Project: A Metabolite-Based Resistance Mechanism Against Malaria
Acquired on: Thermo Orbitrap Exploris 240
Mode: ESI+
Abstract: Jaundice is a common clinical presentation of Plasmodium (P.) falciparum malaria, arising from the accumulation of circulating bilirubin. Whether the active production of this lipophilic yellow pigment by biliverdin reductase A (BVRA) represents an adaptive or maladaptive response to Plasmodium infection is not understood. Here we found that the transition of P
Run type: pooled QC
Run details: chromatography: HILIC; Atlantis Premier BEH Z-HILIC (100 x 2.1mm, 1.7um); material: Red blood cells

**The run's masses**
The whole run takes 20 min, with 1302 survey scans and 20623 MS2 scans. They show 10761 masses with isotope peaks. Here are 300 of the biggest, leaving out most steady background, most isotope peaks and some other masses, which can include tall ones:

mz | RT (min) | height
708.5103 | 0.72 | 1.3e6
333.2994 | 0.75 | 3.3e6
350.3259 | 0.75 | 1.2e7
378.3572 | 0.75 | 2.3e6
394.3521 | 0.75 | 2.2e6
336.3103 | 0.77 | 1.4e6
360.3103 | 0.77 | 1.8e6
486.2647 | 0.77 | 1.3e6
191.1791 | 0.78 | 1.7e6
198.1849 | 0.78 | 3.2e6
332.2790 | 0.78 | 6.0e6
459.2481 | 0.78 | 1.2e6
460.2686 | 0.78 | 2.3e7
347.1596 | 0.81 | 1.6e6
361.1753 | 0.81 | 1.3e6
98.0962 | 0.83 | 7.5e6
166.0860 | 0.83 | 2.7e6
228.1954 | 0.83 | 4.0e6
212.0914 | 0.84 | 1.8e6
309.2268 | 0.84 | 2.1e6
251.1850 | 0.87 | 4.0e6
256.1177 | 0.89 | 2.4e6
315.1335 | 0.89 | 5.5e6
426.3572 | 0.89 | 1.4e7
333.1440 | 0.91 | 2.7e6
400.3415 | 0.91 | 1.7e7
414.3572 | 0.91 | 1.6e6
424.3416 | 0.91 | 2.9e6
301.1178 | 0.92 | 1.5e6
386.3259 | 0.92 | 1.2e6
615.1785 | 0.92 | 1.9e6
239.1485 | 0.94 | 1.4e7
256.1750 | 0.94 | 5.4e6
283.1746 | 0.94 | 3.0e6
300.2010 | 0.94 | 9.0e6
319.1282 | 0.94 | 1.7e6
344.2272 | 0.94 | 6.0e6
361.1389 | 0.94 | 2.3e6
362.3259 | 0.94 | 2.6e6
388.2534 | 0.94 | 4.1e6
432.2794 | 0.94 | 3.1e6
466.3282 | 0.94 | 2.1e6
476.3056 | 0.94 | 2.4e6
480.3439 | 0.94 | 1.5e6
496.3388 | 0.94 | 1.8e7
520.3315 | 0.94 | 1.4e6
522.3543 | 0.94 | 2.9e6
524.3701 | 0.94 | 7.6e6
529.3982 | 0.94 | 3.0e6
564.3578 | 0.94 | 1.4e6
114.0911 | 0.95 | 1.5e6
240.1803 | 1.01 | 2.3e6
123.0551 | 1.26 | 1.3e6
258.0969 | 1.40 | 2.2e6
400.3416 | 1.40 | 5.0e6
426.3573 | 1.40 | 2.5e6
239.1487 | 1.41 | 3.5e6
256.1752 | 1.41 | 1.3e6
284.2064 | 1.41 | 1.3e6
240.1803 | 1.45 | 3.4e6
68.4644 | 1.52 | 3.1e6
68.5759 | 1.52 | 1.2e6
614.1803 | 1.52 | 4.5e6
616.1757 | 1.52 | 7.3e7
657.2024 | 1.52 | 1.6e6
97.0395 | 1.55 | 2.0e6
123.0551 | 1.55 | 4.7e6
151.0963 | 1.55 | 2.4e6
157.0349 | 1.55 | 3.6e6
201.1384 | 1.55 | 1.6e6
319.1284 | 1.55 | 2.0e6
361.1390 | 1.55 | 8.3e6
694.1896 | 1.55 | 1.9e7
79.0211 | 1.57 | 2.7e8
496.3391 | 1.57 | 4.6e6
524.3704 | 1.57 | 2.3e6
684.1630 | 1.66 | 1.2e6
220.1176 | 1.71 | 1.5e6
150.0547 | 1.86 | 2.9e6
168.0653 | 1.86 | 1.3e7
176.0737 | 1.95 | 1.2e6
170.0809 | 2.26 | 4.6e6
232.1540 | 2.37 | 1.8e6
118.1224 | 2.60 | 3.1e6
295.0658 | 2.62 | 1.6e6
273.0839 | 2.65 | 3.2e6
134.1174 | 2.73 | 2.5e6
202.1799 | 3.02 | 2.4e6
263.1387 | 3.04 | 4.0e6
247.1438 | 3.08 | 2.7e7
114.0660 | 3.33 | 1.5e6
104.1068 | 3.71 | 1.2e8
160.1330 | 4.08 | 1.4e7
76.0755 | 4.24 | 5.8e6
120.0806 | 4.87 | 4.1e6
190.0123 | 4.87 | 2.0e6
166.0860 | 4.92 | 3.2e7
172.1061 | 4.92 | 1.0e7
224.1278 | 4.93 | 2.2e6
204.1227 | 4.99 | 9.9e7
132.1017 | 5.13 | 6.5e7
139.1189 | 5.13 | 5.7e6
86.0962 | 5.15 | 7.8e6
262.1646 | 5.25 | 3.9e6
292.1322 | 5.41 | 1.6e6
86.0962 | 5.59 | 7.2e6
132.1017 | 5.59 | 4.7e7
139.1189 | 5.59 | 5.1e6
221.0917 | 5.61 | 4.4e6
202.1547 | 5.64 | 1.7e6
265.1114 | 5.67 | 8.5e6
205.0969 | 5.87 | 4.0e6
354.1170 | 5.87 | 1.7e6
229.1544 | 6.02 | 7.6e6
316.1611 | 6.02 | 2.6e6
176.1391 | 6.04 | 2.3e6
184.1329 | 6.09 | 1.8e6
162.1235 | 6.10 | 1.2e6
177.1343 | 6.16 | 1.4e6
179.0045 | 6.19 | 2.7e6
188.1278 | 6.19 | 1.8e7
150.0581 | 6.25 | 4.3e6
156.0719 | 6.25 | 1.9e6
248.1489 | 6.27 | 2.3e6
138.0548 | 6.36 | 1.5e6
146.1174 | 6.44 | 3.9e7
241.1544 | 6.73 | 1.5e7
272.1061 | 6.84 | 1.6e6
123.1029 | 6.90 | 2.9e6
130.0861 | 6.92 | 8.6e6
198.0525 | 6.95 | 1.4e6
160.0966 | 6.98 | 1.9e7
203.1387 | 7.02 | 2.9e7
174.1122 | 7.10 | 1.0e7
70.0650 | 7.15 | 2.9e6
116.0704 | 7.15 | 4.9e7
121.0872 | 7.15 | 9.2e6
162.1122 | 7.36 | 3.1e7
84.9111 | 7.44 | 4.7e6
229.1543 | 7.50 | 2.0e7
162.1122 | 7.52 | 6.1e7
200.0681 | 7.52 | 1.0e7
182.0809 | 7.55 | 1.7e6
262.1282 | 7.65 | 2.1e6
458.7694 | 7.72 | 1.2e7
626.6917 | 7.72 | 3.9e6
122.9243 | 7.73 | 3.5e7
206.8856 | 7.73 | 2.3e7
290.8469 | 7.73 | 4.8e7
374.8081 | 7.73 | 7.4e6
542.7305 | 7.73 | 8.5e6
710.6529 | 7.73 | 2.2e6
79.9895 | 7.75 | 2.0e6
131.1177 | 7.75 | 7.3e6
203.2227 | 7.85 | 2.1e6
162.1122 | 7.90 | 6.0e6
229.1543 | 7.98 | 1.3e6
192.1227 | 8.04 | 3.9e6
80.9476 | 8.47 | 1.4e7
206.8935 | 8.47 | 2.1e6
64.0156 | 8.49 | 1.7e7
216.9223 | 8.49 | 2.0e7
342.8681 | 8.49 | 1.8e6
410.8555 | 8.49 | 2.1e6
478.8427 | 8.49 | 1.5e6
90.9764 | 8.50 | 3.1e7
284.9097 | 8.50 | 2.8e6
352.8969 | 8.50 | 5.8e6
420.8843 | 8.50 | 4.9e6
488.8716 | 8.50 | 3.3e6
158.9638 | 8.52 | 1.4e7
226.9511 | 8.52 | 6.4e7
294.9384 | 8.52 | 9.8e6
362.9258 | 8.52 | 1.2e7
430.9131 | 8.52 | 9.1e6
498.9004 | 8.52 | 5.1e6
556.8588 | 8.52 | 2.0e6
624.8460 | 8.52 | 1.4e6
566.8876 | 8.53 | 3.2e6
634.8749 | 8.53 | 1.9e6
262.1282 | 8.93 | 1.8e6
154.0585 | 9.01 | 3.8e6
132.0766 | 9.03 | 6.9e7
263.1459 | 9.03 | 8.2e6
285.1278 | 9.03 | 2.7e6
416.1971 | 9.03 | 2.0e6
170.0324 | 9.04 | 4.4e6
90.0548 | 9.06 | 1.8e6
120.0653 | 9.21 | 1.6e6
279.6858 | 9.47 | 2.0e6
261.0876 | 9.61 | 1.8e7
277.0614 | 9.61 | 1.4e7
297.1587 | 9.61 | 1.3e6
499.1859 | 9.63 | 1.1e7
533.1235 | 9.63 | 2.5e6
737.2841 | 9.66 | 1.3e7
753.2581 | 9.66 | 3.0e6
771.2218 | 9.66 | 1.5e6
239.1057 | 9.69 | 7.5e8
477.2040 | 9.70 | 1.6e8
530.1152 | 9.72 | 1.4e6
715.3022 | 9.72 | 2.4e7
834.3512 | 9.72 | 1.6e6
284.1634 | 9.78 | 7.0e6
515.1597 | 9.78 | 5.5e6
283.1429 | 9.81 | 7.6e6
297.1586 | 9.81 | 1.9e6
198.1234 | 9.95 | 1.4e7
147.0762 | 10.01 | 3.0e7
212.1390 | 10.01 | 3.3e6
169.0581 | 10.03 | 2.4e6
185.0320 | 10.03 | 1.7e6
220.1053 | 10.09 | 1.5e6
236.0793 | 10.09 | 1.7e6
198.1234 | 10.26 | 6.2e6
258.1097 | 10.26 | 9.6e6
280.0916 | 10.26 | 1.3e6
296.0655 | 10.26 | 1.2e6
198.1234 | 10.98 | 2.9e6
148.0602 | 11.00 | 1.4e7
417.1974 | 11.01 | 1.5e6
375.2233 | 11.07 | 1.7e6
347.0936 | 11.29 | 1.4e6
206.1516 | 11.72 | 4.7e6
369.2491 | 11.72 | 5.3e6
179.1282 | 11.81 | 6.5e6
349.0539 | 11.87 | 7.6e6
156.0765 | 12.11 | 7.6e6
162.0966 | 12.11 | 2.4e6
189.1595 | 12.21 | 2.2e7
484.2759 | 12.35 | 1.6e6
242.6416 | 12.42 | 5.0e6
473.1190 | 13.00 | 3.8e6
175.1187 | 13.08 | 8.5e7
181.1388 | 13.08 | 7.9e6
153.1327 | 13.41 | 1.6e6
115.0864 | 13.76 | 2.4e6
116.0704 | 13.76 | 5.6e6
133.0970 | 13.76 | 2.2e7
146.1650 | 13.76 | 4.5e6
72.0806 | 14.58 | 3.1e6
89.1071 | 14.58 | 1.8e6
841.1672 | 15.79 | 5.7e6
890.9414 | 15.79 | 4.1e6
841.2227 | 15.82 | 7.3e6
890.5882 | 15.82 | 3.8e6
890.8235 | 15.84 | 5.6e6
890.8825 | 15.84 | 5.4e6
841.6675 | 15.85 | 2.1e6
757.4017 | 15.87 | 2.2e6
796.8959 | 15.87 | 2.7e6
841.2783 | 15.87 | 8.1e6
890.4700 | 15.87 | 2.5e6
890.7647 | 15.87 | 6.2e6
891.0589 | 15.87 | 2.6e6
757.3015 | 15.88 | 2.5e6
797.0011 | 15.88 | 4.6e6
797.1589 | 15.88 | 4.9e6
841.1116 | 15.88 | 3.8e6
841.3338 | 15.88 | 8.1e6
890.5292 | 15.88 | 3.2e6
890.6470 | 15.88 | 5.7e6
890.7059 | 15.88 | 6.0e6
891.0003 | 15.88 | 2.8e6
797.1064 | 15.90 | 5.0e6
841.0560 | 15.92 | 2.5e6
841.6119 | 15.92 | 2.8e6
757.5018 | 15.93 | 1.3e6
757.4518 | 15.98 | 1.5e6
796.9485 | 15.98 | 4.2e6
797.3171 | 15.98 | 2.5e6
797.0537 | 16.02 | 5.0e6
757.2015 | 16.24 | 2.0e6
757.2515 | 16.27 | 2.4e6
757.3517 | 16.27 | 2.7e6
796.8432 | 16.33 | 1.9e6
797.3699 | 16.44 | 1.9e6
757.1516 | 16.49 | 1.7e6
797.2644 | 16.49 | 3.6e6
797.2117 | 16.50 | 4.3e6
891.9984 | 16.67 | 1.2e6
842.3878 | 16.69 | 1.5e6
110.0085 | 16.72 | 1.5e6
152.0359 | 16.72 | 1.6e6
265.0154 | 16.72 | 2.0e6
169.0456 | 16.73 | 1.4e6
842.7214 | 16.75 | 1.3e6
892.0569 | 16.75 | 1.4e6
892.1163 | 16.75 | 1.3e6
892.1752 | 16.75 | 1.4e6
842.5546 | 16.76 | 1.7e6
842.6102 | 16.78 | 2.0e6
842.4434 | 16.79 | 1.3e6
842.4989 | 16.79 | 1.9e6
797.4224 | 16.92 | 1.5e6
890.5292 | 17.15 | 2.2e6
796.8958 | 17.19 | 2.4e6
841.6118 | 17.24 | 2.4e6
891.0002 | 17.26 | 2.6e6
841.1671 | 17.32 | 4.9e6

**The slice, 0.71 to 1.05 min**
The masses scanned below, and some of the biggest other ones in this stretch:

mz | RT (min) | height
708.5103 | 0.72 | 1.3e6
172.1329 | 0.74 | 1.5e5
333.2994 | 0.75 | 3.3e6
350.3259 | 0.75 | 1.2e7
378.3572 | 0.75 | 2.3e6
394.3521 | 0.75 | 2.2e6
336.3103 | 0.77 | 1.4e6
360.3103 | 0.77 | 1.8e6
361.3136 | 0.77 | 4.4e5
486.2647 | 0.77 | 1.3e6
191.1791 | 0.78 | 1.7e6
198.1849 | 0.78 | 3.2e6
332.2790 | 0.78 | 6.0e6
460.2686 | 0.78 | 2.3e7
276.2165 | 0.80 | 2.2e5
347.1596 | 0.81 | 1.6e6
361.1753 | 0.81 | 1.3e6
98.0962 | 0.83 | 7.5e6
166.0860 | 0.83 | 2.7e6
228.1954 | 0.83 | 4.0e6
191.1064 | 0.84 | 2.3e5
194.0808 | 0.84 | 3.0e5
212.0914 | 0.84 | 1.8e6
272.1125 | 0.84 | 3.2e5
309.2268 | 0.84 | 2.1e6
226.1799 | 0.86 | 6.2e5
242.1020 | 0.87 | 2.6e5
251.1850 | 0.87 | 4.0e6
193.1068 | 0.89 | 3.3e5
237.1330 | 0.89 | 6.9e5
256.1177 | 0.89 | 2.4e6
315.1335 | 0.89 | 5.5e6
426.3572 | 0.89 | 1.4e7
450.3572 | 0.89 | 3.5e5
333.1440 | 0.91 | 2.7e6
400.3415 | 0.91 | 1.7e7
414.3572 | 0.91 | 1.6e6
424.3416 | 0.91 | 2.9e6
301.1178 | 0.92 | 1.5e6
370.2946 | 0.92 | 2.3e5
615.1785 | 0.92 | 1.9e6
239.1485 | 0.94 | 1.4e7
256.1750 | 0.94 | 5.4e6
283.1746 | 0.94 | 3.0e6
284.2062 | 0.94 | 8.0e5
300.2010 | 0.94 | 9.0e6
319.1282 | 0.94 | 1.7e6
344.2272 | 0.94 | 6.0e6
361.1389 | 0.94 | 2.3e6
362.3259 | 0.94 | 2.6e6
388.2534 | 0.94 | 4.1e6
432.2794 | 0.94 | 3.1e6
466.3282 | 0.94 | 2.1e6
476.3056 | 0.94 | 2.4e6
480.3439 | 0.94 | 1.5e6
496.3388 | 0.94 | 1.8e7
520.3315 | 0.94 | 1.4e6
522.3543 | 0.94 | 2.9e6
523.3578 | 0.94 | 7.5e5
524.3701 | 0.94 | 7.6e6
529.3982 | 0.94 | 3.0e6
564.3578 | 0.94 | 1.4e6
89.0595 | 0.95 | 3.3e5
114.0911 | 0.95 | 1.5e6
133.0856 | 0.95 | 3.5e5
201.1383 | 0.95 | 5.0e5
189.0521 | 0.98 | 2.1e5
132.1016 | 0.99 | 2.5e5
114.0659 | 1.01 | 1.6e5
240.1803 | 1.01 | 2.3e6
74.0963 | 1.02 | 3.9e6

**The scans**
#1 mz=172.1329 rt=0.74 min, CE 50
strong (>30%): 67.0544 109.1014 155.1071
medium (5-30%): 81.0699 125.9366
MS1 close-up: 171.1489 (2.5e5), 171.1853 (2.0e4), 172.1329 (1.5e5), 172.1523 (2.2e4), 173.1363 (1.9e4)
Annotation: Ion formula C9H18NO2+; adduct and structure open.
Peak assignments:
67.0544 = C5H7+
81.0699 = C6H9+
109.1014 = C8H13+
155.1071 = C9H15O2+

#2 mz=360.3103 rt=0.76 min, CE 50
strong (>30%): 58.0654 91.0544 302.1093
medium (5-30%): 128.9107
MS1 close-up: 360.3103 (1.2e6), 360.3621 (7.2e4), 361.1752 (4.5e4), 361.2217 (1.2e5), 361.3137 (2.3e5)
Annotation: Ion formula C20H42NO4+; adduct and structure open.
Peak assignments:
58.0654 = C3H8N+
91.0544 = C7H7+

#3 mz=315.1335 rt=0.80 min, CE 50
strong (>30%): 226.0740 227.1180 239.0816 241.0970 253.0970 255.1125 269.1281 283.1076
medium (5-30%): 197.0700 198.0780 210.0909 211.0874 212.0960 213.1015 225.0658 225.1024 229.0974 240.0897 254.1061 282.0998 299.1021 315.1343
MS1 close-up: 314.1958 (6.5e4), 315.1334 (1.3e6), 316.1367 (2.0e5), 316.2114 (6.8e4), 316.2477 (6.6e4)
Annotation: Ion formula C17H19N2O4+; adduct and structure open.
Peak assignments:
197.0700 = C12H9N2O+
198.0780 = C12H10N2O+•
210.0909 = C14H12NO+
211.0874 = C13H11N2O+
213.1015 = C13H13N2O+
225.0658 = C13H9N2O2+
225.1024 = C14H13N2O+
226.0740 = C13H10N2O2+•
227.1180 = C14H15N2O+
229.0974 = C13H13N2O2+
239.0816 = C14H11N2O2+
240.0897 = C14H12N2O2+•
241.0970 = C14H13N2O2+
253.0970 = C15H13N2O2+
255.1125 = C15H15N2O2+
269.1281 = C16H17N2O2+
283.1076 = C16H15N2O3+
299.1021 = C16H15N2O4+
315.1343 = precursor

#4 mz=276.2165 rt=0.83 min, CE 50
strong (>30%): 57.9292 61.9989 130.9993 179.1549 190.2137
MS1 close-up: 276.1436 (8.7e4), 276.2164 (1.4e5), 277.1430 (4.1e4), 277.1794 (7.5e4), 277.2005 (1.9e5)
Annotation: Best ion formula, uncertain: C14H30NO4+. Much of the strong signal is not assigned to this ion.

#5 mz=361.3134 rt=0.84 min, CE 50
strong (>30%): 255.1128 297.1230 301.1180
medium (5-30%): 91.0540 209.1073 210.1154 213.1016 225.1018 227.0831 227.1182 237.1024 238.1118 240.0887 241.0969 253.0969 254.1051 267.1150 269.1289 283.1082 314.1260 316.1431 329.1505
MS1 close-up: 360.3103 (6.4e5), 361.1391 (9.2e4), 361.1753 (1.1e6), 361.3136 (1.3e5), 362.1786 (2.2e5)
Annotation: Best ion formula, uncertain: C20H42NO4+. The selected precursor is its M+1 isotope peak. The spectrum may be mixed.

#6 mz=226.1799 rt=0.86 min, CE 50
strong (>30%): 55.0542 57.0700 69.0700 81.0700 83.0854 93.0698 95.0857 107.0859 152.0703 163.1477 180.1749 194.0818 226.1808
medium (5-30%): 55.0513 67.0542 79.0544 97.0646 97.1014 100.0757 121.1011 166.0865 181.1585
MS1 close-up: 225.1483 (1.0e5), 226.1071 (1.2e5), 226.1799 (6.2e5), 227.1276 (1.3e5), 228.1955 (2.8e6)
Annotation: Ion formula C13H24NO2+; adduct and structure open.
Peak assignments:
55.0542 = C4H7+
57.0700 = C4H9+
67.0542 = C5H7+
69.0700 = C5H9+
79.0544 = C6H7+
81.0700 = C6H9+
83.0854 = C6H11+
93.0698 = C7H9+
95.0857 = C7H11+
97.0646 = C6H9O+
97.1014 = C7H13+
100.0757 = C5H10NO+
107.0859 = C8H11+
121.1011 = C9H13+
163.1477 = C12H19+
180.1749 = C12H22N+
181.1585 = C12H21O+
226.1808 = precursor

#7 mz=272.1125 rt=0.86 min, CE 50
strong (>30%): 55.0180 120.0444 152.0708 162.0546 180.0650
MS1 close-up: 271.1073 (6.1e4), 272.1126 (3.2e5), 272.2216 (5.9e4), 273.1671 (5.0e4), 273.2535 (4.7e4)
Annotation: Ion formula C12H18NO6+; adduct and structure open.
Peak assignments:
55.0180 = C3H3O+
120.0444 = C7H6NO+
152.0708 = C8H10NO2+
162.0546 = C9H8NO2+
180.0650 = C9H10NO3+

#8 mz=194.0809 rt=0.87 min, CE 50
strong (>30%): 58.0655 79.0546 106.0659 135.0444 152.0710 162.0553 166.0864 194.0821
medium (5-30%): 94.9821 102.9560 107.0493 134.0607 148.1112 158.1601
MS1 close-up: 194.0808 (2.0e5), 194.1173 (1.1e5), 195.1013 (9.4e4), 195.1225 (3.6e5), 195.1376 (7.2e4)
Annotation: Ion formula C10H12NO3+; adduct and structure open.
Peak assignments:
58.0655 = C3H8N+
79.0546 = C6H7+
106.0659 = C7H8N+
107.0493 = C7H7O+
134.0607 = C8H8NO+
135.0444 = C8H7O2+
152.0710 = C8H10NO2+
162.0553 = C9H8NO2+
166.0864 = C9H12NO2+
194.0821 = precursor
Structure candidates for C10H13NO4 [M+H-H2O]+, most likely first:
methyl 3-hydroxytyrosinate, COC(=O)C(N)Cc1ccc(O)c(O)c1 0.20
not listed 0.80

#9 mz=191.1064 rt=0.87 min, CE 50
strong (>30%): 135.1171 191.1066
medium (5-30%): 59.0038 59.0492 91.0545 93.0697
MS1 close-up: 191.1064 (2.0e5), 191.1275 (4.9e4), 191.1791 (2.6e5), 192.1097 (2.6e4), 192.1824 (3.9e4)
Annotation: Ion formula C12H15O2+; adduct and structure open. Possibly formed in the source.
Peak assignments:
59.0492 = C3H7O+
91.0545 = C7H7+
93.0697 = C7H9+
135.1171 = C10H15+
191.1066 = precursor

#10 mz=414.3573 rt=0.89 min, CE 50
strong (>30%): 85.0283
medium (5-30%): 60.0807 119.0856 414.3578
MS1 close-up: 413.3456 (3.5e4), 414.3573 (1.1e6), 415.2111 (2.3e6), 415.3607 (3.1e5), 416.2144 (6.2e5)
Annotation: Ion formula C24H48NO4+; adduct and structure open.
Peak assignments:
60.0807 = C3H10N+
85.0283 = C4H5O2+
119.0856 = C9H11+
414.3578 = precursor

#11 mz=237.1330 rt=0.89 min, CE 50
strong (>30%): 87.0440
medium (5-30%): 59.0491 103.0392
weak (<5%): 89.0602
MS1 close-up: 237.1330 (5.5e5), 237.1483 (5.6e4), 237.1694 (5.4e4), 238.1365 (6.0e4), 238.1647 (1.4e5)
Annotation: Ion C10H21O6+, likely [M+H]+ of C10H20O6; structure open.
Peak assignments:
59.0491 = C3H7O+
87.0440 = C4H7O2+
103.0392 = C4H7O3+

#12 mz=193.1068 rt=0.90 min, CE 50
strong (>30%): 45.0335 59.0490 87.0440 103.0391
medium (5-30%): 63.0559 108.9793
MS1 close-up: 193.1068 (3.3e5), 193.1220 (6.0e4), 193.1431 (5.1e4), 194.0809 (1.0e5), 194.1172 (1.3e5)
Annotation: Ion C8H17O5+, likely [M+H]+ of C8H16O5; structure open.
Peak assignments:
45.0335 = C2H5O+
59.0490 = C3H7O+
87.0440 = C4H7O2+
103.0391 = C4H7O3+

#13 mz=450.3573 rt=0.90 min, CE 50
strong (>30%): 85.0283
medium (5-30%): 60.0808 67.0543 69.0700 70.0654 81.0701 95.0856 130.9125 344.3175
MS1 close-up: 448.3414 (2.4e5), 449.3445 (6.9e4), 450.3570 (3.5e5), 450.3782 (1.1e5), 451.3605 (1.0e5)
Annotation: Ion formula C27H48NO4+; adduct and structure open.
Peak assignments:
60.0808 = C3H10N+
67.0543 = C5H7+
69.0700 = C5H9+
70.0654 = C4H8N+
81.0701 = C6H9+
85.0283 = C4H5O2+
95.0856 = C7H11+

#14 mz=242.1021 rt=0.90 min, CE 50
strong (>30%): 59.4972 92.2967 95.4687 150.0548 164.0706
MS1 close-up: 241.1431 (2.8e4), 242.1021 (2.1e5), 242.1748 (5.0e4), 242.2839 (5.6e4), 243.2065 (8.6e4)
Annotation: Ion formula C11H16NO5+; adduct and structure open.
Peak assignments:
150.0548 = C8H8NO2+
164.0706 = C9H10NO2+

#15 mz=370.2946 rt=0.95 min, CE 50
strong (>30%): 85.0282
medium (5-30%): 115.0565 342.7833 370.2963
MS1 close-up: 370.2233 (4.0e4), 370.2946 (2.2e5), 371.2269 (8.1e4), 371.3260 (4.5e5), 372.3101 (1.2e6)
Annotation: Ion formula C21H40NO4+; adduct and structure open.
Peak assignments:
85.0282 = C4H5O2+
370.2963 = precursor

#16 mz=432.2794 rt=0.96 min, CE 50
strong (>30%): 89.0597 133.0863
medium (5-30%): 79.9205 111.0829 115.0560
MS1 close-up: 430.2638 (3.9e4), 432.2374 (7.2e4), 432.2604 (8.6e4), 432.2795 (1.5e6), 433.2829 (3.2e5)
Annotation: Ion formula C18H42NO10+; adduct and structure open.
Peak assignments:
89.0597 = C4H9O2+
133.0863 = C6H13O3+

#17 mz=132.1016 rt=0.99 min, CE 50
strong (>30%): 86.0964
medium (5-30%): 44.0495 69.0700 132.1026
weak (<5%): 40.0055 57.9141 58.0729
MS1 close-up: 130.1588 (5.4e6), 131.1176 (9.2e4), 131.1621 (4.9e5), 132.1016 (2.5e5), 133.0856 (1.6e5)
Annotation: [M+H]+ of C6H13NO2; probably Leucine, CC(C)CC(N)C(=O)O or a near isomer.
Peak assignments:
44.0495 = C2H6N+
69.0700 = C5H9+
86.0964 = C5H12N+
132.1026 = precursor

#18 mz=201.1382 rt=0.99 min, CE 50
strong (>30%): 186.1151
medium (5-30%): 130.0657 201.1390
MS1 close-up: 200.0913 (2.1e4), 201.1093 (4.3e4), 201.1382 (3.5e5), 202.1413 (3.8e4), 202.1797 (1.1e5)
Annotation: Ion formula C13H17N2+; adduct and structure open.
Peak assignments:
130.0657 = C9H8N+
186.1151 = C12H14N2+•
201.1390 = precursor

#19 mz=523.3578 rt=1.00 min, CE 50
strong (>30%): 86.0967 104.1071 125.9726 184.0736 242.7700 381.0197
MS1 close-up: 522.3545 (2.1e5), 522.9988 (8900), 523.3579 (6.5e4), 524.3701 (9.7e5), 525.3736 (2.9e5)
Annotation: Ion formula C26H53NO7P+; adduct and structure open. The selected precursor is its M+1 isotope peak.

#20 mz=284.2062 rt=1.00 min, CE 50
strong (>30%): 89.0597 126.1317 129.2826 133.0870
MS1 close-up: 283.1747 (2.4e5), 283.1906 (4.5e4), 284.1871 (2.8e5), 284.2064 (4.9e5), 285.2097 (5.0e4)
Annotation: Ion formula C12H30NO6+; adduct and structure open. This scan alone may not settle the call.

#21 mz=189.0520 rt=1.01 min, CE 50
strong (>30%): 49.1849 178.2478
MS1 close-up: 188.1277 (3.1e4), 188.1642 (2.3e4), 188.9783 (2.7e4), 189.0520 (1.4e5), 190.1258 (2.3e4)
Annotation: Best ion formula, uncertain: C6H14KO4+. Another ion of the same compound would help confirm this. Much of the strong signal is not assigned to this ion.

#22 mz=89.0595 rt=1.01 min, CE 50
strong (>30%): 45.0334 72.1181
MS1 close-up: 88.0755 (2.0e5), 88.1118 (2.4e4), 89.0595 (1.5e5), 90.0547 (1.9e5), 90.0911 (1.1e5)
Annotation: Ion formula C4H9O2+; adduct and structure open. This scan alone may not settle the call.
Peak assignments:
45.0334 = C2H5O+

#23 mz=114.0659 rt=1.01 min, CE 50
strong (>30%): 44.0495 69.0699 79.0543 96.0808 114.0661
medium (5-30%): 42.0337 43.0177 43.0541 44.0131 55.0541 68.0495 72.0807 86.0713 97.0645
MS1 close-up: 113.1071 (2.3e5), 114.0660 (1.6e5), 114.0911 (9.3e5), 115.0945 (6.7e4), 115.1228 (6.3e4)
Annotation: Ion C4H8N3O+, likely [M+H]+ of C4H7N3O; structure open. The spectrum may be mixed.

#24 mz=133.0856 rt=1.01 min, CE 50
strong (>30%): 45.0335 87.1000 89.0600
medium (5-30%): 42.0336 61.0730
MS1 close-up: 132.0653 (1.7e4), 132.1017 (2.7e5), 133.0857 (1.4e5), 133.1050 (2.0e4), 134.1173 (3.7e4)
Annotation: Elutes with scan 16, whose fragments include this mass, so it may be a piece formed before the scan. Without that clue: Ion formula C6H13O3+; adduct and structure open. Possibly formed in the source.
Peak assignments:
45.0335 = C2H5O+
89.0600 = C4H9O2+

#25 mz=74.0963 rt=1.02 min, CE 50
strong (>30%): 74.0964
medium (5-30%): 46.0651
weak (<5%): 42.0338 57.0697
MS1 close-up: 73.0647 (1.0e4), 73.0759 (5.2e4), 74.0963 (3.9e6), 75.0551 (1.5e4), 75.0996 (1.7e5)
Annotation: Ion formula C4H12N+; adduct and structure open. Possibly formed in the source.
Peak assignments:
46.0651 = C2H8N+
57.0697 = C4H9+
74.0964 = precursor

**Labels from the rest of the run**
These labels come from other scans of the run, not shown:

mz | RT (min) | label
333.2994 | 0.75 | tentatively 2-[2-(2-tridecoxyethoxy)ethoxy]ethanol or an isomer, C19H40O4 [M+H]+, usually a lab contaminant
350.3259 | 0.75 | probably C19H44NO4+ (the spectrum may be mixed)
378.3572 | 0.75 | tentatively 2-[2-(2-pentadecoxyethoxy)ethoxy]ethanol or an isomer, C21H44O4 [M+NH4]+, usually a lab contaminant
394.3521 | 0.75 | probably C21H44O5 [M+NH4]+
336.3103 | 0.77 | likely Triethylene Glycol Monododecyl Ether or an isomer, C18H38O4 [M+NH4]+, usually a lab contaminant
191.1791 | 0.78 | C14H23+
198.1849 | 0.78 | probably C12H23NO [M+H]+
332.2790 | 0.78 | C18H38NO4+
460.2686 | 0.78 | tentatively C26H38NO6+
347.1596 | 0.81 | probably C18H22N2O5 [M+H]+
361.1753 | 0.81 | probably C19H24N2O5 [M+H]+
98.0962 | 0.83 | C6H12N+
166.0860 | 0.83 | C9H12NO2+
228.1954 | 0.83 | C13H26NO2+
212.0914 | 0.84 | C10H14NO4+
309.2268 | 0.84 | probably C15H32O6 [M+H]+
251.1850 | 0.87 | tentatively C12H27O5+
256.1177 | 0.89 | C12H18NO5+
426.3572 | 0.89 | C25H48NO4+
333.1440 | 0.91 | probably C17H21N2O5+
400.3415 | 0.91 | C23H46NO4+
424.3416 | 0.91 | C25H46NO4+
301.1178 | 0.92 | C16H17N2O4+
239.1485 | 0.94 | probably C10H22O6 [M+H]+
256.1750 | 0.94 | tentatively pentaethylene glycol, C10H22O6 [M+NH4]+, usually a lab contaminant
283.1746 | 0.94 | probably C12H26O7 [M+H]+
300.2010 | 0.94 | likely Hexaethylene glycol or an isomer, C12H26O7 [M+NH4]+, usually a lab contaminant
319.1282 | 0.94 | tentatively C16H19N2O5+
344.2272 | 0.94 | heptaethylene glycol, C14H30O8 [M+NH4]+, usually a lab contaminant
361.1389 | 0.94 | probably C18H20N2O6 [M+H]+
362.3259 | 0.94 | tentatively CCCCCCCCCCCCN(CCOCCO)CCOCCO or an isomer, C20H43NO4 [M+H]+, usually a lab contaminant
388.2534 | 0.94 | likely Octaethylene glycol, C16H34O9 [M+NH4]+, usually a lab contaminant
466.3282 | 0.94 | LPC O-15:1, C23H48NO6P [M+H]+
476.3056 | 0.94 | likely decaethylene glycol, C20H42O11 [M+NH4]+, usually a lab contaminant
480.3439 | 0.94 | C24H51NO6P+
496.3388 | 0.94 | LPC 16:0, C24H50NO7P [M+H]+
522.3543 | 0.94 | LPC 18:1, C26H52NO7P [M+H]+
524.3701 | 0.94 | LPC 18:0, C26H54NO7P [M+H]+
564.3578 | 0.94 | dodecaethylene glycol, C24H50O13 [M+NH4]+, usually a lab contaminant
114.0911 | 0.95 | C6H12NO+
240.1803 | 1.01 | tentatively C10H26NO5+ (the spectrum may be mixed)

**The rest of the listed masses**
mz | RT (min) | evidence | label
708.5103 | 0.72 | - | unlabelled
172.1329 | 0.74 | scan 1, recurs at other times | C9H18NO2+ (perhaps background, or a peak's tail)
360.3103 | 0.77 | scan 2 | C20H42NO4+
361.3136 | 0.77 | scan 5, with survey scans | probably an isotope peak of 360.3103
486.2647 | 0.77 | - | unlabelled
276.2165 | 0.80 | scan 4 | tentatively C14H30NO4+ (the spectrum may be mixed)
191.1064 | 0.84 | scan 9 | C12H15O2+
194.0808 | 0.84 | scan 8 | C10H12NO3+
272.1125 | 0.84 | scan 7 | C12H18NO6+
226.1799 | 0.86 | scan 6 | C13H24NO2+
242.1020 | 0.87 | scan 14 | C11H16NO5+
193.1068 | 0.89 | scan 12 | probably C8H16O5 [M+H]+
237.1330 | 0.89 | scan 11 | probably C10H20O6 [M+H]+
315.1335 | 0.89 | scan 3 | C17H19N2O4+
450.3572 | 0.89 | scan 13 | C27H48NO4+
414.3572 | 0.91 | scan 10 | C24H48NO4+
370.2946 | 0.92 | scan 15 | C21H40NO4+
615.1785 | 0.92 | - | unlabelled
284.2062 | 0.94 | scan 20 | probably C12H30NO6+
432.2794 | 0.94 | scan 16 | C18H42NO10+, in a PEG-type series, so probably a contaminant
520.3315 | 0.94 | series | likely a PEG-type polymer or detergent, in a series 44.026 Da apart in neutral mass
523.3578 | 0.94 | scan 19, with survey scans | probably an isotope peak of 522.3543
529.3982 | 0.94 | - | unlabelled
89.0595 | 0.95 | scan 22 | probably C4H9O2+
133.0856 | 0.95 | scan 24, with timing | C6H13O3+, probably an in-source fragment of the molecule that gives 432.2794 (C18H42NO10+), in a PEG-type series, so probably a contaminant
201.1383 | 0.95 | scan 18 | C13H17N2+
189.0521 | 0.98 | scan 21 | tentatively C6H14KO4+ (the spectrum may be mixed)
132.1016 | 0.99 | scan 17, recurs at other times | likely Leucine or an isomer, C6H13NO2 [M+H]+ (perhaps background, or a peak's tail)
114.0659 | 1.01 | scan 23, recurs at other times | probably C4H7N3O [M+H]+ (the spectrum may be mixed) (perhaps background, or a peak's tail)
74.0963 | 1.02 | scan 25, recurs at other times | C4H12N+ (perhaps background, or a peak's tail)